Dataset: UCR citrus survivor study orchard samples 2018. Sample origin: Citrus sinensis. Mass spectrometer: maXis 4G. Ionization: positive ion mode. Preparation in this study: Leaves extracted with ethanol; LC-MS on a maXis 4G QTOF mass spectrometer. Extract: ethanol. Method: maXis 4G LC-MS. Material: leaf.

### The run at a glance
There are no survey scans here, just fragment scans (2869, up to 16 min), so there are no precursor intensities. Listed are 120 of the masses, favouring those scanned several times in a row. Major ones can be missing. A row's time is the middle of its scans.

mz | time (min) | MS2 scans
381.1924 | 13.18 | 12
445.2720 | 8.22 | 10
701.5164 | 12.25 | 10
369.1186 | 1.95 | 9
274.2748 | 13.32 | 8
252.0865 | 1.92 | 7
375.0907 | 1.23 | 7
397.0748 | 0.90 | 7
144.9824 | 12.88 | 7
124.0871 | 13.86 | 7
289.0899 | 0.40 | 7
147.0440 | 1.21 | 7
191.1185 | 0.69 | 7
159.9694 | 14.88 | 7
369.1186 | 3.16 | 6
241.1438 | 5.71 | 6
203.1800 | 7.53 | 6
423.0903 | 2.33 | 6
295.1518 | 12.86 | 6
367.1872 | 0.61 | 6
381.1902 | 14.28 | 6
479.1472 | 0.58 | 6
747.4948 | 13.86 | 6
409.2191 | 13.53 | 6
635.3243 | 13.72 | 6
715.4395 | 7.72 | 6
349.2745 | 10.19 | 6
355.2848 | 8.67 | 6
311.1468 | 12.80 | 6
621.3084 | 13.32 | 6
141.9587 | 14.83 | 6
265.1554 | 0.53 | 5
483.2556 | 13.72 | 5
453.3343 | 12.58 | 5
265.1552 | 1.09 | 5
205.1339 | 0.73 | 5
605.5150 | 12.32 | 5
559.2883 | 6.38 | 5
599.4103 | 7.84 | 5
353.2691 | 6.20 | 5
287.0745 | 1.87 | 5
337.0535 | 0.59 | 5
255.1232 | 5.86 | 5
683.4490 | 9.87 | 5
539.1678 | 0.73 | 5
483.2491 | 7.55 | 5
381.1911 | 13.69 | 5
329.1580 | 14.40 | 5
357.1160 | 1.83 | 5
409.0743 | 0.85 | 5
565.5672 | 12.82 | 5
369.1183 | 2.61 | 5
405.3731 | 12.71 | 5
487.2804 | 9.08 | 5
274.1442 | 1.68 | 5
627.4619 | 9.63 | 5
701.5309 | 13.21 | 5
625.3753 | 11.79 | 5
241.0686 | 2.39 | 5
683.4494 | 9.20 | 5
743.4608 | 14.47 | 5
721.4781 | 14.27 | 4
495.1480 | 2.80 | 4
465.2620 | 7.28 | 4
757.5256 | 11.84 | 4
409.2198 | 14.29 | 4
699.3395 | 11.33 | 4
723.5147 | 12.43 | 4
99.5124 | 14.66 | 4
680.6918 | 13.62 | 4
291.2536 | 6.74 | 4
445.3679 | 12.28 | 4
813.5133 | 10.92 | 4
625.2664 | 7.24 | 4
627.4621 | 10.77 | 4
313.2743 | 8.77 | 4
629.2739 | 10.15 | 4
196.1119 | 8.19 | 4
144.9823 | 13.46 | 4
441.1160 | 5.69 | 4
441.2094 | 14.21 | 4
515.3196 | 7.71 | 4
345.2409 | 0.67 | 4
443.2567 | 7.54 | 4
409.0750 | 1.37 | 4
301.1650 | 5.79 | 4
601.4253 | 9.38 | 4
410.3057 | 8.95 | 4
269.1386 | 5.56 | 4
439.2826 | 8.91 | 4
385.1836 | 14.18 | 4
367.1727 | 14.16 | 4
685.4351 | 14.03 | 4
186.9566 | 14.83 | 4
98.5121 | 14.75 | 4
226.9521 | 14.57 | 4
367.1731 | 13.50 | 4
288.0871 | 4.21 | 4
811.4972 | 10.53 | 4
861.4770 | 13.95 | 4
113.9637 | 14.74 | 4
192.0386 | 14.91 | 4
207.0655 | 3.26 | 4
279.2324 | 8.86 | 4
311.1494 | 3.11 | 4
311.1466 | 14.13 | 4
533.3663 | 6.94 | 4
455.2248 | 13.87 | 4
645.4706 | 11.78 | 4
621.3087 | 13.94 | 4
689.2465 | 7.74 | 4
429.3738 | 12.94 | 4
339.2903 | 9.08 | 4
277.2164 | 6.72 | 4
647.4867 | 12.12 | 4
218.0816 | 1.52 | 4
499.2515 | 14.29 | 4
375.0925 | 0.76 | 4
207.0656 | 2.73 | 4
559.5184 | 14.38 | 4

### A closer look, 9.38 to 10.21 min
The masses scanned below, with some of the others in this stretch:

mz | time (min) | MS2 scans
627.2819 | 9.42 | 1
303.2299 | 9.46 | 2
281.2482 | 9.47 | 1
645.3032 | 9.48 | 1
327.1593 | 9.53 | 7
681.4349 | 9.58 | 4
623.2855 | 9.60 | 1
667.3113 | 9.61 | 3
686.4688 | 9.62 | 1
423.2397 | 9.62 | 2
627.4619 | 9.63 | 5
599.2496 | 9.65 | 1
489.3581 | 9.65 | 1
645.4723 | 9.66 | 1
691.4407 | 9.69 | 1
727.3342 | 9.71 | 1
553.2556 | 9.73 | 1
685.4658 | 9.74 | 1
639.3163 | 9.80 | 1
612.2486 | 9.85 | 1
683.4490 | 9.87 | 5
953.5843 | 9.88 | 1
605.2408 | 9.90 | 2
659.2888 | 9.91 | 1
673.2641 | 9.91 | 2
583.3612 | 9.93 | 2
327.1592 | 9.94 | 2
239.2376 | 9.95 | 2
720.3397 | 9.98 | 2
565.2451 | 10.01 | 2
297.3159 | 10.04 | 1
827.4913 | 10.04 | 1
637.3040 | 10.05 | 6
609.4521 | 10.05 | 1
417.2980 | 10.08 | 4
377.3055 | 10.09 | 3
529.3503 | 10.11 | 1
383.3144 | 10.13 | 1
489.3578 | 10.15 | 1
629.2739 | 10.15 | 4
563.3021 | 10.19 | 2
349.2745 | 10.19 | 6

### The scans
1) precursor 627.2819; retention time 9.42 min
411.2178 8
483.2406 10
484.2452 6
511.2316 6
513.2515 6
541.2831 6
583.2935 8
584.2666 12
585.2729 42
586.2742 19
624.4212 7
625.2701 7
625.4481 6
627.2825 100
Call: Losses from the precursor: CO2 to 583.2935. Ion formula probably C35H39N4O7+. A better scan would help confirm this.

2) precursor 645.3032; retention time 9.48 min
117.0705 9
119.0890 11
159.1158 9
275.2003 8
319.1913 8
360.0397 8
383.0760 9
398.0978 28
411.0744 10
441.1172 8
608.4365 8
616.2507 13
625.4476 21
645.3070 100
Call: Small ions: 117.0705 C9H9+.

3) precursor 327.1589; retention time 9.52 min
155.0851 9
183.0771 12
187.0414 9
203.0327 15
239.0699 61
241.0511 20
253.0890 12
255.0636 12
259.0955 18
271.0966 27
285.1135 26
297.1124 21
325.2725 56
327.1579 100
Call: Losses from the precursor: C4H8 to 271.0966, C5H8 to 259.0955. Ion formula C20H23O4+; adduct and structure open. A better scan would help confirm this.

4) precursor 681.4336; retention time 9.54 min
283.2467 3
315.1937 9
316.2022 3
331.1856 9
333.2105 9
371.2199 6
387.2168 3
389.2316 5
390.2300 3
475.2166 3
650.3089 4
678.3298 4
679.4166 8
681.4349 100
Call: Ion formula probably C39H62NaO8+. A better scan would help confirm this.

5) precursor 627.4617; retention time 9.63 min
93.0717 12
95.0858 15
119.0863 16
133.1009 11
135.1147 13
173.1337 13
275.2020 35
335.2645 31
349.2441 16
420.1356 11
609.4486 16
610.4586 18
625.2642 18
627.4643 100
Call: Ion formula C39H63O6+; adduct and structure open. A better scan would help confirm this.

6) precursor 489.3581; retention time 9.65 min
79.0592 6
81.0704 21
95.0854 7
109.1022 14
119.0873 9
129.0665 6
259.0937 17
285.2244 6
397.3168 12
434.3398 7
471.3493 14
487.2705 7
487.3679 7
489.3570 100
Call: Assigned ions: 109.1022 C8H13+, 95.0854 C7H11+, 81.0704 C6H9+. Ion formula C30H49O5+; adduct and structure open.

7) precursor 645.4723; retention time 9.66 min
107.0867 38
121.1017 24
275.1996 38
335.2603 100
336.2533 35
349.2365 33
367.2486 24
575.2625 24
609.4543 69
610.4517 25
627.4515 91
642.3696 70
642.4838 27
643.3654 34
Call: Ion formula probably C39H65O7+. This ion alone may not settle the call.

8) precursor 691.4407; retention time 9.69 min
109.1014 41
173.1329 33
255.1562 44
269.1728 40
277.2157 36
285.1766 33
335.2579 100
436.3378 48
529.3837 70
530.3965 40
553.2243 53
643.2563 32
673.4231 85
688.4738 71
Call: Ion formula probably C39H63O10+. A better scan would help confirm this.

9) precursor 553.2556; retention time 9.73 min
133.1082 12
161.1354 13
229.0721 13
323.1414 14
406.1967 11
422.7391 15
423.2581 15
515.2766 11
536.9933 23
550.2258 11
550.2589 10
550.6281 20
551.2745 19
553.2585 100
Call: Ion formula probably C29H34F4N4NaO+. This ion alone may not settle the call.

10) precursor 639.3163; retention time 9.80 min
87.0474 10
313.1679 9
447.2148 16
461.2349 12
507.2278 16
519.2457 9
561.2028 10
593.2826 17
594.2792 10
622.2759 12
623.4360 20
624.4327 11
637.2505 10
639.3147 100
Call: Ion formula probably C37H43N4O6+. A better scan would help confirm this.

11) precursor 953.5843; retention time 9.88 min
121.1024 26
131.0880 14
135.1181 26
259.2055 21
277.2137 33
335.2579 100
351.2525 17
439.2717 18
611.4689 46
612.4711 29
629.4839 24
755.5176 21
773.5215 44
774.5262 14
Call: Losses from the precursor: C6H12O6 to 773.5215. Assigned product ions: 773.5215 C45H73O10+, 755.5176 C38H75O14+, 611.4689 C39H63O5+, 351.2525 C21H35O4+, 335.2579 C21H35O3+, 259.2055 C18H27O+. Ion formula probably C51H85O16+. (p = 0.75)

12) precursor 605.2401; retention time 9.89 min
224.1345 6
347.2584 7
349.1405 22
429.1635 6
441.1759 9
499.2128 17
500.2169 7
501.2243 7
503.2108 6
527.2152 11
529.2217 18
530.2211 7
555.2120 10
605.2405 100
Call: Fragment formulas: 441.1759 C22H25N4O6+, 349.1405 C17H21N2O6+. Ion formula probably C35H33N4O6+.

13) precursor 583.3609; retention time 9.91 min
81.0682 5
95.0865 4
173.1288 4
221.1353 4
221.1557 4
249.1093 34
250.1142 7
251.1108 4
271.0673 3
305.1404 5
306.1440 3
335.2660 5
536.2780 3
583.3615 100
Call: Ion formula probably C33H52NaO7+. A better scan would help confirm this. (p = 0.88)

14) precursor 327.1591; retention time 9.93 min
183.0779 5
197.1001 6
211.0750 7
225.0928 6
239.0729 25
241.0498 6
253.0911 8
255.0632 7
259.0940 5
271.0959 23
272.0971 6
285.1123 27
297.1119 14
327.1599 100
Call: Losses from the precursor: C3H6 to 285.1123, C4H8 to 271.0959. Ion formula C20H23O4+; adduct and structure open. A better scan would help confirm this.

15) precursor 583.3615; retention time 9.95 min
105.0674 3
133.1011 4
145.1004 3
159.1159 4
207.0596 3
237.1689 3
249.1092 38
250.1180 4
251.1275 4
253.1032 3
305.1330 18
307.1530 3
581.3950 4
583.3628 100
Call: Ion formula probably C33H52NaO7+. (p = 0.90)

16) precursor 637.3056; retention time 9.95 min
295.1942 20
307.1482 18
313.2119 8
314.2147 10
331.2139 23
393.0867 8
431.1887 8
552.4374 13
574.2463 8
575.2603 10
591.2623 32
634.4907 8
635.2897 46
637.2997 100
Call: Losses from the precursor: C2H6O to 591.2623. Ion formula probably C37H41N4O6+. A better scan would help confirm this.

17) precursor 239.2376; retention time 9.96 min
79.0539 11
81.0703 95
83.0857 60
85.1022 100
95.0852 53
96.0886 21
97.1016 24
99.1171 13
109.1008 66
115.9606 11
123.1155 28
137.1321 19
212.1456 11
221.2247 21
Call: Ion formula C16H31O+; adduct and structure open. (p = 1.00)

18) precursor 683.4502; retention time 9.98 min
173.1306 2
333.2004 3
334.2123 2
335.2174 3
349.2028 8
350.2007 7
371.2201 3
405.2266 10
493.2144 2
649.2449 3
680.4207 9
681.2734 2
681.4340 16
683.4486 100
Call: Ion formula probably C39H64NaO8+. This spectrum alone may not be enough to confirm it.

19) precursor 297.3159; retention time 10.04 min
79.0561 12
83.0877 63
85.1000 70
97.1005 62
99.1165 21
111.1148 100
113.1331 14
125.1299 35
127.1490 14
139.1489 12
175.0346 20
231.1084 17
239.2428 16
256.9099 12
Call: Ion formula C20H41O+; adduct and structure open. A better scan would help confirm this. Much of the strong signal is not assigned to this ion.

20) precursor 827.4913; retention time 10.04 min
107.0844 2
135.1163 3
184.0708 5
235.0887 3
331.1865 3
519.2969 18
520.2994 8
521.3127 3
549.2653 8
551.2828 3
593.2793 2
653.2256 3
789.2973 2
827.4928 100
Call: Small ions: 135.1163 C10H15+.

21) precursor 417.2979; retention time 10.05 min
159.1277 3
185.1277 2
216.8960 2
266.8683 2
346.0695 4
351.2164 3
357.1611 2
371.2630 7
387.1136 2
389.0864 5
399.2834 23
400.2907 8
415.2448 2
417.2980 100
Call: Ion formula probably C24H42NaO4+.

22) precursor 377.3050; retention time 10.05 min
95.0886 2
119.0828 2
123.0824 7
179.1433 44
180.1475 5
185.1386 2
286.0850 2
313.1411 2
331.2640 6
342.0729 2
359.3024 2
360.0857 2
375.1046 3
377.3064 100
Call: Losses from the precursor: C2H6O to 331.2640. Ion formula probably C24H41O3+. (p = 0.87)

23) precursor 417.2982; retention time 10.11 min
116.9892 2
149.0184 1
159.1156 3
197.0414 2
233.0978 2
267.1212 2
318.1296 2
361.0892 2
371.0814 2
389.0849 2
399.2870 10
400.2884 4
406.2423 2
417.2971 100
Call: Losses from the precursor: H2O to 399.2870. Ion formula probably C24H42NaO4+. A better scan would help confirm this.

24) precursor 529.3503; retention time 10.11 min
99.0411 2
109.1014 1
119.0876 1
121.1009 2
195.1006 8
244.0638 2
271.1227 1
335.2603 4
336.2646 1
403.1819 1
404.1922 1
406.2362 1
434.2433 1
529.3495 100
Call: Ion formula probably C30H50NaO6+. A better scan would help confirm this.

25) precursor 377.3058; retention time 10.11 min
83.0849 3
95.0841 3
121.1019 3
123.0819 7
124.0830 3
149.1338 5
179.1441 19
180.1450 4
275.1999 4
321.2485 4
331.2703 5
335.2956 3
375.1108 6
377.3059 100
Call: Losses from the precursor: C2H2O to 335.2956. Ion formula probably C24H41O3+.

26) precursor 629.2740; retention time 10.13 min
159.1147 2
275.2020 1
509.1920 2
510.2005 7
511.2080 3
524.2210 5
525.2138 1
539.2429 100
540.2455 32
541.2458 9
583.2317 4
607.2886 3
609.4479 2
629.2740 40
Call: Assigned ions: 583.2317 C34H32N4NaO4+, 524.2210 C34H31NNaO3+, 510.2005 C28H29N3NaO5+. Ion C36H38N4NaO5+, likely [M+Na]+ of C36H38N4O5; structure open. (p = 0.74)

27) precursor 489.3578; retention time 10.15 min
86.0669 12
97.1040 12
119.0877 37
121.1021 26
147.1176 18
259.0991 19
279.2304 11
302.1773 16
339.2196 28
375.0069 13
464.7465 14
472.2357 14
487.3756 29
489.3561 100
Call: Ion formula probably C30H49O5+.

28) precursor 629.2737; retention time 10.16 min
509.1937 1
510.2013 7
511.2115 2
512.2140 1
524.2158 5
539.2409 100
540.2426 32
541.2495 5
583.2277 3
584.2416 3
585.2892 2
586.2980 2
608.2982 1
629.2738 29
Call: Ion C36H38N4NaO5+, likely [M+Na]+ of C36H38N4O5; structure open. (p = 0.74)

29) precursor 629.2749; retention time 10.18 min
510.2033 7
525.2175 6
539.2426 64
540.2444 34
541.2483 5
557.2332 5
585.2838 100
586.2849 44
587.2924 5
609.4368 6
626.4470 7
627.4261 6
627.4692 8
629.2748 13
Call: Losses from the precursor: CO2 to 585.2838. Ion formula probably C36H38N4NaO5+. A better scan would help confirm this. (p = 0.75)

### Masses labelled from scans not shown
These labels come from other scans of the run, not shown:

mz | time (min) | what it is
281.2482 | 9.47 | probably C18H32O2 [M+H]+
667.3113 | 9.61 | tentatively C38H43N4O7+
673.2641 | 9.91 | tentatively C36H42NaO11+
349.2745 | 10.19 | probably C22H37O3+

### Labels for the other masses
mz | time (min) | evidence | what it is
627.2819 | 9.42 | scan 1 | tentatively C35H39N4O7+
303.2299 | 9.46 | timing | probably [M+Na]+ of the molecule that gives 281.2482 (C18H32O2)
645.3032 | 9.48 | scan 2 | unknown
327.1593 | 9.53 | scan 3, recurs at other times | probably C20H23O4+ (perhaps background, or a peak's tail)
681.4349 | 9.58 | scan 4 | tentatively C39H62NaO8+
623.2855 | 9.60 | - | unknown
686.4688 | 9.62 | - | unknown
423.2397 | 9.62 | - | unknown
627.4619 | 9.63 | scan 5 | probably C39H63O6+
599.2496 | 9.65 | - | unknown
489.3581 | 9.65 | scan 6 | probably C30H49O5+
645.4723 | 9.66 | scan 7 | tentatively C39H65O7+
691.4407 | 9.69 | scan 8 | tentatively C39H63O10+
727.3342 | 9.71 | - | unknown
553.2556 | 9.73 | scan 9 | tentatively C29H34F4N4NaO+
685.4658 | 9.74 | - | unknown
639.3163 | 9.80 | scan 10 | tentatively C37H43N4O6+
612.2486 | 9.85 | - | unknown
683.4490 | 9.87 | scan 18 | tentatively C39H64NaO8+
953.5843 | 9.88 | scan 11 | tentatively C51H85O16+
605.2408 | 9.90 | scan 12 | tentatively C35H33N4O6+
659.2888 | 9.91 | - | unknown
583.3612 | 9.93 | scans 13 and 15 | tentatively C33H52NaO7+
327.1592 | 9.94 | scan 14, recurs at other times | probably C20H23O4+ (perhaps background, or a peak's tail)
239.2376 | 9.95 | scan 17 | C16H31O+
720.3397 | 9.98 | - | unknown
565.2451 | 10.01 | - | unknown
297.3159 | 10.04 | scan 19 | probably C20H41O+ (the spectrum may be mixed)
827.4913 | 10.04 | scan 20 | unknown
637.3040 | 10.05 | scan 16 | tentatively C37H41N4O6+
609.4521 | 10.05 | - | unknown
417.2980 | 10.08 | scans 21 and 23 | tentatively C24H42NaO4+
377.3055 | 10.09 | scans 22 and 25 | tentatively C24H41O3+
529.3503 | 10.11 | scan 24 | tentatively C30H50NaO6+
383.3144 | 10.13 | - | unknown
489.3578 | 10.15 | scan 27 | tentatively C30H49O5+
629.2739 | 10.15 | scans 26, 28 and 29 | probably C36H38N4O5 [M+Na]+
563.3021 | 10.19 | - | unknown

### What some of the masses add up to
- At 9.47 min, 2 masses probably come from one molecule, C18H32O2: 281.2482 [M+H]+ and 303.2299 [M+Na]+.